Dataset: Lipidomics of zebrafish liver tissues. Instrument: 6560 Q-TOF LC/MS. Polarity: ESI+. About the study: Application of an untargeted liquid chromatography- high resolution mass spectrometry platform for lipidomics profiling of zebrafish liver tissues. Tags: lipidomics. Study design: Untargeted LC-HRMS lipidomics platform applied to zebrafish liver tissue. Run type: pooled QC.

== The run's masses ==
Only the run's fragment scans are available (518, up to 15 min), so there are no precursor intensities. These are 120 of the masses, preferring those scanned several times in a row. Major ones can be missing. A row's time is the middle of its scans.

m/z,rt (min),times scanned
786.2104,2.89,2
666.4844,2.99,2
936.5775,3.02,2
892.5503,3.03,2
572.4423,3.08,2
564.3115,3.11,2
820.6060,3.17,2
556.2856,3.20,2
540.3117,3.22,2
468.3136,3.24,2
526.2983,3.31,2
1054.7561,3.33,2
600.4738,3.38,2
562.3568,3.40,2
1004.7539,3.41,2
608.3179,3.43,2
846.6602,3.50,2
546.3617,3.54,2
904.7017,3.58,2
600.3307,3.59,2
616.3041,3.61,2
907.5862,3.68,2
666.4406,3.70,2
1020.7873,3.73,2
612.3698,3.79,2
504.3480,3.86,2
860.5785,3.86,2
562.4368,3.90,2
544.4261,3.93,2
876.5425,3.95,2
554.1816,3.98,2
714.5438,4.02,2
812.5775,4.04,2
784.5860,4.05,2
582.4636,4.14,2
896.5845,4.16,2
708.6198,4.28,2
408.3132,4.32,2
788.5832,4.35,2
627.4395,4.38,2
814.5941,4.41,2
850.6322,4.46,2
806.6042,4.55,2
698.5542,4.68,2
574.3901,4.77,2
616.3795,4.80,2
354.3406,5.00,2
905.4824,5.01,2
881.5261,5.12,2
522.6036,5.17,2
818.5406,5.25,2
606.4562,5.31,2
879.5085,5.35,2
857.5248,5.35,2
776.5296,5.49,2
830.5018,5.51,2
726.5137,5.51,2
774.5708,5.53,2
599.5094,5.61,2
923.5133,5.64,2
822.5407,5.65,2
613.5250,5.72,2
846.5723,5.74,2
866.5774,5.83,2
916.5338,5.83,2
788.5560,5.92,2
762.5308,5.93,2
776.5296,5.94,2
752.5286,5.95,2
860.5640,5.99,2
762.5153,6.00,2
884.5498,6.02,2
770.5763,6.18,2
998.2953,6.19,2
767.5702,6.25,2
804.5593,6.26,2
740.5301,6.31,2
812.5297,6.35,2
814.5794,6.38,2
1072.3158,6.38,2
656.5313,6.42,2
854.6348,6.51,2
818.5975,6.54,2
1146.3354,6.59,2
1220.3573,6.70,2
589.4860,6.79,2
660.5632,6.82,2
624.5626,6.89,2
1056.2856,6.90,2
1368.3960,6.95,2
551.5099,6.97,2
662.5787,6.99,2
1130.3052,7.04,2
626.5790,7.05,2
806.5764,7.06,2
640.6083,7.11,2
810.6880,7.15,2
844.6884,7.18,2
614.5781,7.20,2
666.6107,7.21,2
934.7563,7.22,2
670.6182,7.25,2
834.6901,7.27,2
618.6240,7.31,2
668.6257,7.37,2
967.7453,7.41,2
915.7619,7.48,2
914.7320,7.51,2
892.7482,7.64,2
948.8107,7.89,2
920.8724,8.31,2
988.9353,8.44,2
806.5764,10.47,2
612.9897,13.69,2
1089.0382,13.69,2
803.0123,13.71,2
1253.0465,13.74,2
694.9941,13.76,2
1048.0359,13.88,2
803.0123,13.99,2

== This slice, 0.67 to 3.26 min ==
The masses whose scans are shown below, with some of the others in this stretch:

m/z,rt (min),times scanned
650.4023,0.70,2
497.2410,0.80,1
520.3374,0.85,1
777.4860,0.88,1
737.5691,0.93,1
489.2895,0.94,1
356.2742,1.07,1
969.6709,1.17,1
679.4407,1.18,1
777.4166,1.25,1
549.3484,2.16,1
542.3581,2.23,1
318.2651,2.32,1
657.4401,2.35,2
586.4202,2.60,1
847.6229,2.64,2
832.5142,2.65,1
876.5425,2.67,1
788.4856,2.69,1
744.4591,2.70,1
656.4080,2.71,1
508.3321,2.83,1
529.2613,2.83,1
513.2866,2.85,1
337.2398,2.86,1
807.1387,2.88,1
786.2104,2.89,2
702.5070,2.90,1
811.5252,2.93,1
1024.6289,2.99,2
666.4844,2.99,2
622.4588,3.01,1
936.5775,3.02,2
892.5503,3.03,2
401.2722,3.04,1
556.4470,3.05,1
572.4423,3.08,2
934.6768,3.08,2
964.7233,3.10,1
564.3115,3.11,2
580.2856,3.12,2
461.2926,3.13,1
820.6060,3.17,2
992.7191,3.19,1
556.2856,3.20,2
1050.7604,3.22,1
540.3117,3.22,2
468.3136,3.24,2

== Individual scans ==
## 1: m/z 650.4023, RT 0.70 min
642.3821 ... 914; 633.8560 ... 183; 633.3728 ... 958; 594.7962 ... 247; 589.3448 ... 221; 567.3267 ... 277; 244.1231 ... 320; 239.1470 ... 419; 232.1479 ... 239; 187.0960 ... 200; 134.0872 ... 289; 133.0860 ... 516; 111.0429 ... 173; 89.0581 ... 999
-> Best ion formula, uncertain: C28H60NO15+. This scan alone may not settle the call.

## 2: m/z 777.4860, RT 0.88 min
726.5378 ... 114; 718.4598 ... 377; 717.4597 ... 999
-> Best ion formula, uncertain: C43H69O12+.
Candidates for C43H68O12 [M+H]+, with the chance of each: CC(=O)OCC(COC(C)=O)OC(=O)CC(C)CCCCC(C)CC(=O)OC(C)OC(=O)OC1CCC2(C)C(CCC3C2CCC2(C)C(C(C)=O)CCC32)C1 0.12; other 0.88
Annotated peaks: 718.4598 C41H66O10+•; 717.4597 C41H65O10+ loss of C2H4O2

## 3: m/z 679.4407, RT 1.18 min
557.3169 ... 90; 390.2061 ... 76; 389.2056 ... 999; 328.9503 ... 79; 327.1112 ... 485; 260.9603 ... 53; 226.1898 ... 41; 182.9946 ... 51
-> Best ion formula, uncertain: C38H64O8P+. This scan alone may not settle the call.

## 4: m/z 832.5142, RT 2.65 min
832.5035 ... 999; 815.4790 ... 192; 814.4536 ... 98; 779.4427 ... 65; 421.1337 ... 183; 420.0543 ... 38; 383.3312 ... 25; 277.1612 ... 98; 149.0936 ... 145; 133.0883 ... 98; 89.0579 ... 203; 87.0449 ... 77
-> Losses from the precursor: NH3 to 815.4790. By mass alone: 87.0449 C4H7O2+.

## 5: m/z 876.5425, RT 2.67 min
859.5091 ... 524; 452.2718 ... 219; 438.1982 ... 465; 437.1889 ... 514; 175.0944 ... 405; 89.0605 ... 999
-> Losses from the precursor: NH3 to 859.5091. By mass alone: 89.0605 C4H9O2+. Commonly read as 89.0605 (polyethylene glycol unit), though other structures fit.

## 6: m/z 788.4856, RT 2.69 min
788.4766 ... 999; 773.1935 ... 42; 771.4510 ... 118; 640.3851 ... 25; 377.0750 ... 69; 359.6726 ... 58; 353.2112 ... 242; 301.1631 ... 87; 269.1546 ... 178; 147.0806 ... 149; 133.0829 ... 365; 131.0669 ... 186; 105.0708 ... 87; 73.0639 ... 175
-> Losses from the precursor: NH3 to 771.4510. By mass alone: 105.0708 C8H9+.

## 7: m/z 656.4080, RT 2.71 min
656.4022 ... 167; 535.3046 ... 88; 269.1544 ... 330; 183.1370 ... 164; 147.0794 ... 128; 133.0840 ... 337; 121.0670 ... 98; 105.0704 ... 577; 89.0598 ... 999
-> Best ion formula, uncertain: C34H58NO11+.
Candidates for C34H54O11 [M+NH4]+, with the chance of each: CC(c1ccccc1)c1ccc(OCCOCCOCCOCCOCCOCCOCCOCCOCCOCCO)cc1 (in silico) 0.06; OCCOCCOCCOCCOCCOCCOCCOCCOCCOCCOc1ccc(CCc2ccccc2)cc1 (in silico) 0.05; other 0.89
Annotated peaks: 656.4022 C34H58NO11+ (precursor); 269.1544 C18H21O2+; 183.1370 C11H19O2+; 147.0794 C10H11O+; 105.0704 C8H9+; 89.0598 C4H9O2+

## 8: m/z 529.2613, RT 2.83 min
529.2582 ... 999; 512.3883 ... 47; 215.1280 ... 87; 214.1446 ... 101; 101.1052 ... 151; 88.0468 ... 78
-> Composition C28H42KO7+; not identified further. Another ion of the same compound would help confirm this.

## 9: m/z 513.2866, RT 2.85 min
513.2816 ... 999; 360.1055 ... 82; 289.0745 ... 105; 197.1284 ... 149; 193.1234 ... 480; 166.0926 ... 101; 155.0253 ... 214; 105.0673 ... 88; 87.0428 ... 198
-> Composition C28H42NaO7+; not identified further. Another ion of the same compound would help confirm this.

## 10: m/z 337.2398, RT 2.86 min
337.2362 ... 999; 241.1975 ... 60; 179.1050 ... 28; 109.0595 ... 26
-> Best ion formula, uncertain: C20H33O4+. This scan alone may not settle the call.

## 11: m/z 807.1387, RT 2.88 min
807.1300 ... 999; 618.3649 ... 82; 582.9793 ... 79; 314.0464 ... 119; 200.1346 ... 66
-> [M+K]+ of C40H32O16; best candidate, uncertain: O=C1OCCOC(=O)c2ccc(cc2)C(=O)OCCOC(=O)c2ccc(cc2)C(=O)OCCOC(=O)c2ccc(cc2)C(=O)OCCOC(=O)c2ccc1cc2. Another ion of the same compound would help confirm this.

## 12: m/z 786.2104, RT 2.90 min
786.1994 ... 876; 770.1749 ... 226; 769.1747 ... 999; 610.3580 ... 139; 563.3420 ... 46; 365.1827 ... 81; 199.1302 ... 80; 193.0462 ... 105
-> Elutes with scan 11, and together they fit one molecule, C40H32O16, as [M+K]+ there and [M+NH4]+ here. The ion is then C40H36NO16+.
Annotated peaks: 786.1994 C40H36NO16+ (precursor); 770.1749 C39H32NO16+ loss of CH4; 769.1747 C40H33O16+ loss of NH3

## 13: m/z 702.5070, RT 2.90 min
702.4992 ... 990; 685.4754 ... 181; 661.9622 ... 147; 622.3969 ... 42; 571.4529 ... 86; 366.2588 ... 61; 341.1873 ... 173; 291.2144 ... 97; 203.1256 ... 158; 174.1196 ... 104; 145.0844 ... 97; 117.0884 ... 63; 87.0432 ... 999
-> Losses from the precursor: NH3 to 685.4754. By mass alone: 87.0432 C4H7O2+.

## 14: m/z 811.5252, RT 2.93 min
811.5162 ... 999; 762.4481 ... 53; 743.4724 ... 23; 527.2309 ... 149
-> Best ion formula, uncertain: C39H80KO14+. Another ion of the same compound would help confirm this.

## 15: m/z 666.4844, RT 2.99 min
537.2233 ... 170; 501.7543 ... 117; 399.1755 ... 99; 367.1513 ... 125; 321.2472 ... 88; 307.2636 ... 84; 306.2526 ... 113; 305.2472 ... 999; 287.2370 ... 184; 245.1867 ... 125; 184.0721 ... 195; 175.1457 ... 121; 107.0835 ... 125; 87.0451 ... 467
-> Not annotated.

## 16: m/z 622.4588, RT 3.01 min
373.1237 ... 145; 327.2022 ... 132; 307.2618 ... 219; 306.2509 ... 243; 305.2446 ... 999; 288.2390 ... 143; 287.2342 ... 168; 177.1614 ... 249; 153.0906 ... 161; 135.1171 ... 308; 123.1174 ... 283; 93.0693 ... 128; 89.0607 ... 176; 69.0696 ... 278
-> By mass alone: 135.1171 C10H15+, 123.1174 C9H15+, 93.0693 C7H9+, 89.0607 C4H9O2+, 69.0696 C5H9+. Commonly read as 89.0607 (polyethylene glycol unit), though other structures fit.

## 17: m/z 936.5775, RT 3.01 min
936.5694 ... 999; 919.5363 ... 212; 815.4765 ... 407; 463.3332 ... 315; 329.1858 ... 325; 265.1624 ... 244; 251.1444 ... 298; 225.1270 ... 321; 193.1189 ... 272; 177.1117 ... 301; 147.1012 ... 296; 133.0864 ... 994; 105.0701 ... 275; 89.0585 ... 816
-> By mass alone: 133.0864 C6H13O3+, 105.0701 C8H9+, 89.0585 C4H9O2+. Commonly read as 133.0864 (polyethylene glycol unit), 89.0585 (polyethylene glycol unit), though other structures fit.

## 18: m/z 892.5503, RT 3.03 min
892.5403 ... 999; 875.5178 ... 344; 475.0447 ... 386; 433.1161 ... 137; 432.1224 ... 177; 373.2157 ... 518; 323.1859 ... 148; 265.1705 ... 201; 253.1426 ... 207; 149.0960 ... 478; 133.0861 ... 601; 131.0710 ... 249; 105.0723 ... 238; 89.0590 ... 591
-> Losses from the precursor: NH3 to 875.5178. By mass alone: 133.0861 C6H13O3+, 131.0710 C6H11O3+, 89.0590 C4H9O2+. Commonly read as 133.0861 (polyethylene glycol unit), 89.0590 (polyethylene glycol unit), though other structures fit.

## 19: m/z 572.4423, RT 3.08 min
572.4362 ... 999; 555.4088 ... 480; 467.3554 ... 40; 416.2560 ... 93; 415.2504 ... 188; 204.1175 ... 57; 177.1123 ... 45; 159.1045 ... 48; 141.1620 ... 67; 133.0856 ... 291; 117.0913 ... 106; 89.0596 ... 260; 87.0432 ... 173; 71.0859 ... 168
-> [M+NH4]+ of C28H58O10; a weak lead is CCCCCCCCCCOCCOCCOCCOCCOCCOCCOCCOCCOCCO or something close to it.
Candidates for C28H58O10 [M+NH4]+, with the chance of each: CCCCCCCCCCOCCOCCOCCOCCOCCOCCOCCOCCOCCO 0.38; other 0.62
Annotated peaks: 572.4362 C28H62NO10+ (precursor); 555.4088 C28H59O10+ loss of NH3; 467.3554 C24H51O8+ loss of C4H11NO2; 177.1123 C8H17O4+; 133.0856 C6H13O3+; 117.0913 C6H13O2+; 89.0596 C4H9O2+; 87.0432 C4H7O2+; 71.0859 C5H11+

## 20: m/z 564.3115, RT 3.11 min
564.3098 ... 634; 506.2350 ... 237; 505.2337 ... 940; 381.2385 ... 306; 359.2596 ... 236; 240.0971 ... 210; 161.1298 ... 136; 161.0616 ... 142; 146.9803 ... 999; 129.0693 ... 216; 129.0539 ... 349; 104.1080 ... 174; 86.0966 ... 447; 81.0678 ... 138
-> Best ion formula, uncertain: C28H48NNaO7P+. Class: Glycerophospholipids.
Annotated peaks: 564.3098 C28H48NNaO7P+ (precursor); 505.2337 C25H39NaO7P+ loss of C3H9N; 359.2596 C23H35O3+; 129.0693 C10H9+; 129.0539 C6H9O3+; 86.0966 C5H12N+

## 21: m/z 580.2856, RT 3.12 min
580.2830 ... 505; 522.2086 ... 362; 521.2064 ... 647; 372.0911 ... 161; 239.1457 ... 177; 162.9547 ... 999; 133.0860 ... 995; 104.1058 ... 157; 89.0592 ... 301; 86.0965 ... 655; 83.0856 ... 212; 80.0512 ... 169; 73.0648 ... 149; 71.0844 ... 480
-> Best ion formula, uncertain: C28H48KNO7P+. Another ion of the same compound would help confirm this.
Annotated peaks: 580.2830 C28H48KNO7P+ (precursor); 521.2064 C25H39KO7P+ loss of C3H9N; 162.9547 C2H5KO4P+; 86.0965 C5H12N+; 83.0856 C6H11+; 73.0648 C4H9O+; 71.0844 C5H11+

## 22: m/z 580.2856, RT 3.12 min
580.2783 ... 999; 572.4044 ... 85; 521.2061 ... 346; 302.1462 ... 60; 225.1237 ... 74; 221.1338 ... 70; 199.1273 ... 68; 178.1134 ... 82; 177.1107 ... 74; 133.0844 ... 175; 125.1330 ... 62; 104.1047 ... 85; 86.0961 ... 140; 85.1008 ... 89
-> A weak lead: LPC 20:5, C28H48NO7P, [M+K]+. Another ion of the same compound would help confirm this.
Annotated peaks: 580.2783 C28H48KNO7P+ (precursor); 521.2061 C25H39KO7P+ loss of C3H9N; 125.1330 C9H17+; 86.0961 C5H12N+; 85.1008 C6H13+

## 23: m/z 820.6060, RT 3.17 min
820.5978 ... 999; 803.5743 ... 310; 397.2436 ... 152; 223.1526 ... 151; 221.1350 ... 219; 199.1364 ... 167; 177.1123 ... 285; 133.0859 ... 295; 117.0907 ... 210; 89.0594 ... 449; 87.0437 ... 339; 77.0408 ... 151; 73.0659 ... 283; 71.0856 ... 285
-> Best ion formula, uncertain: C40H86NO15+.
Annotated peaks: 820.5978 C40H86NO15+ (precursor); 803.5743 C40H83O15+ loss of NH3; 397.2436 C18H37O9+; 223.1526 C10H23O5+; 199.1364 C14H17N+•; 177.1123 C8H17O4+; 133.0859 C6H13O3+; 117.0907 C6H13O2+; 89.0594 C4H9O2+; 87.0437 C4H7O2+; 71.0856 C5H11+

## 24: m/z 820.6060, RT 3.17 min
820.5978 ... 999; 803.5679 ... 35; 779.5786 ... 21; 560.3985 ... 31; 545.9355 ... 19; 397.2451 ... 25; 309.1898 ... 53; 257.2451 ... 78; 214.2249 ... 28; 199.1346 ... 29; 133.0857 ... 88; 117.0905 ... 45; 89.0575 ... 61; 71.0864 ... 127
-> Best ion formula, uncertain: C40H86NO15+.
Annotated peaks: 820.5978 C40H86NO15+ (precursor); 803.5679 C40H83O15+ loss of NH3; 309.1898 C14H29O7+; 199.1346 C14H17N+•; 133.0857 C6H13O3+; 117.0905 C6H13O2+; 71.0864 C5H11+

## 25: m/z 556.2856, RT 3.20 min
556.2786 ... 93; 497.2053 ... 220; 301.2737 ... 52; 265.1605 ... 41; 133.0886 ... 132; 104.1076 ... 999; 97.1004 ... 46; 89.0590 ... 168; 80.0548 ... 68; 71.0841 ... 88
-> A weak lead: LPC 18:3, C26H48NO7P, [M+K]+.
Annotated peaks: 556.2786 C26H48KNO7P+ (precursor); 497.2053 C23H39KO7P+ loss of C3H9N; 301.2737 C18H37O3+; 104.1076 C5H14NO+; 97.1004 C7H13+

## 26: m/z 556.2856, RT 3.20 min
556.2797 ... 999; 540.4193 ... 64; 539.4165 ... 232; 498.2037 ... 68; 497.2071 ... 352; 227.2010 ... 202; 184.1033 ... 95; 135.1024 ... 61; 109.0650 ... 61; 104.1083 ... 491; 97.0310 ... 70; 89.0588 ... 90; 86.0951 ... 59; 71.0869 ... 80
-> Best ion formula, uncertain: C26H48KNO7P+. This scan alone may not settle the call.

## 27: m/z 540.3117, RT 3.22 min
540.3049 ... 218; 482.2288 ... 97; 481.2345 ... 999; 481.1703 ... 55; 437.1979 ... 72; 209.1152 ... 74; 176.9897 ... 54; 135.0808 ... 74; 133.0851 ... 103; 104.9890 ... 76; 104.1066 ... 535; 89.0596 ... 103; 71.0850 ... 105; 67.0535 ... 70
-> Comes out with scan 25, and the two masses fit one molecule, C26H48NO7P, as [M+K]+ there and [M+Na]+ here. The ion is then C26H48NNaO7P+.
Annotated peaks: 540.3049 C26H48NNaO7P+ (precursor); 482.2288 C22H38NNaO7P+ loss of C4H10; 481.2345 C23H39NaO7P+ loss of C3H9N; 209.1152 C10H18NaO3+; 135.0808 C9H11O+; 104.1066 C5H14NO+; 71.0850 C5H11+; 67.0535 C5H7+

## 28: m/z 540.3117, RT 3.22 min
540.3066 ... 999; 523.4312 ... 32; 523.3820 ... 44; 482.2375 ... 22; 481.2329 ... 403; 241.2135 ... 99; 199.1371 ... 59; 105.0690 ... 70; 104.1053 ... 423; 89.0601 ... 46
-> Comes out with scan 25, and the two masses fit one molecule, C26H48NO7P, as [M+K]+ there and [M+Na]+ here. So this ion is probably C26H48NNaO7P+.

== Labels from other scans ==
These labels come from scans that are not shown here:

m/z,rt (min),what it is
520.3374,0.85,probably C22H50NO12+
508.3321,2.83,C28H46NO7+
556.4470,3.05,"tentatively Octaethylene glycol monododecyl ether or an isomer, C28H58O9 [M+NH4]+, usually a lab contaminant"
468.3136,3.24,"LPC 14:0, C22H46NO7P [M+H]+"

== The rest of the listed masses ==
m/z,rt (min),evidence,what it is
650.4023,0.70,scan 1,tentatively C28H60NO15+
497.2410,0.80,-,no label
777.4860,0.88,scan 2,tentatively C43H69O12+
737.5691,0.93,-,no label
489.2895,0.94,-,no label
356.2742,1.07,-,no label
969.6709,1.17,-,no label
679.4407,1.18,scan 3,tentatively C38H64O8P+
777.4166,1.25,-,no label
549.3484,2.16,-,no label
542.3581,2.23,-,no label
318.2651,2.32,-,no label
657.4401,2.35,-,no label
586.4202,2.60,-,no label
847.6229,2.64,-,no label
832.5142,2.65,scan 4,no label
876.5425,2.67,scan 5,no label
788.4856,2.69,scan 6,no label
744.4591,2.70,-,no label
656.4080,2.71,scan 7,tentatively C34H58NO11+
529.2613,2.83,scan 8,probably C28H42KO7+
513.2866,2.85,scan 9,probably C28H42NaO7+
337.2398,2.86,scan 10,tentatively C20H33O4+
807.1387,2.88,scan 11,"tentatively O=C1OCCOC(=O)c2ccc(cc2)C(=O)OCCOC(=O)c2ccc(cc2)C(=O)OCCOC(=O)c2ccc(cc2)C(=O)OCCOC(=O)c2ccc1cc2, C40H32O16 [M+K]+, usually a lab contaminant"
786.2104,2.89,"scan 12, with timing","probably [M+NH4]+ of the molecule that gives 807.1387 (C40H32O16), usually a lab contaminant"
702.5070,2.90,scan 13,no label
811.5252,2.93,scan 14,tentatively C39H80KO14+
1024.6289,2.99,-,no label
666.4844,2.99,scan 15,no label
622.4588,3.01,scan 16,no label
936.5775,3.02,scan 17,no label
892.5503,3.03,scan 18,no label
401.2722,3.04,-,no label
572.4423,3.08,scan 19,"tentatively CCCCCCCCCCOCCOCCOCCOCCOCCOCCOCCOCCOCCO or an isomer, C28H58O10 [M+NH4]+, usually a lab contaminant"
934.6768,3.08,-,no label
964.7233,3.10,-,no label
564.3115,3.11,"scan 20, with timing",probably [M+Na]+ of the molecule that gives 580.2856 (tentatively LPC 20:5)
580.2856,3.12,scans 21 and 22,"tentatively LPC 20:5, C28H48NO7P [M+K]+"
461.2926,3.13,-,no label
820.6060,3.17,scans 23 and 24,tentatively C40H86NO15+
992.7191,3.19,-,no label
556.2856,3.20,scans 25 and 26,"tentatively LPC 18:3, C26H48NO7P [M+K]+"
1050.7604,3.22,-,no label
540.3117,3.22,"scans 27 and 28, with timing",probably [M+Na]+ of the molecule that gives 556.2856 (tentatively LPC 18:3)

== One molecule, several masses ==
- At 2.88 min, 2 masses probably come from one molecule, tentatively O=C1OCCOC(=O)c2ccc(cc2)C(=O)OCCOC(=O)c2ccc(cc2)C(=O)OCCOC(=O)c2ccc(cc2)C(=O)OCCOC(=O)c2ccc1cc2 (C40H32O16), usually a lab contaminant: 807.1387 [M+K]+ and 786.2104 [M+NH4]+.
- At 3.12 min, 2 masses probably come from one molecule, tentatively LPC 20:5 (C28H48NO7P): 580.2856 [M+K]+ and 564.3115 [M+Na]+.
- At 3.20 min, 2 masses probably come from one molecule, tentatively LPC 18:3 (C26H48NO7P): 556.2856 [M+K]+ and 540.3117 [M+Na]+.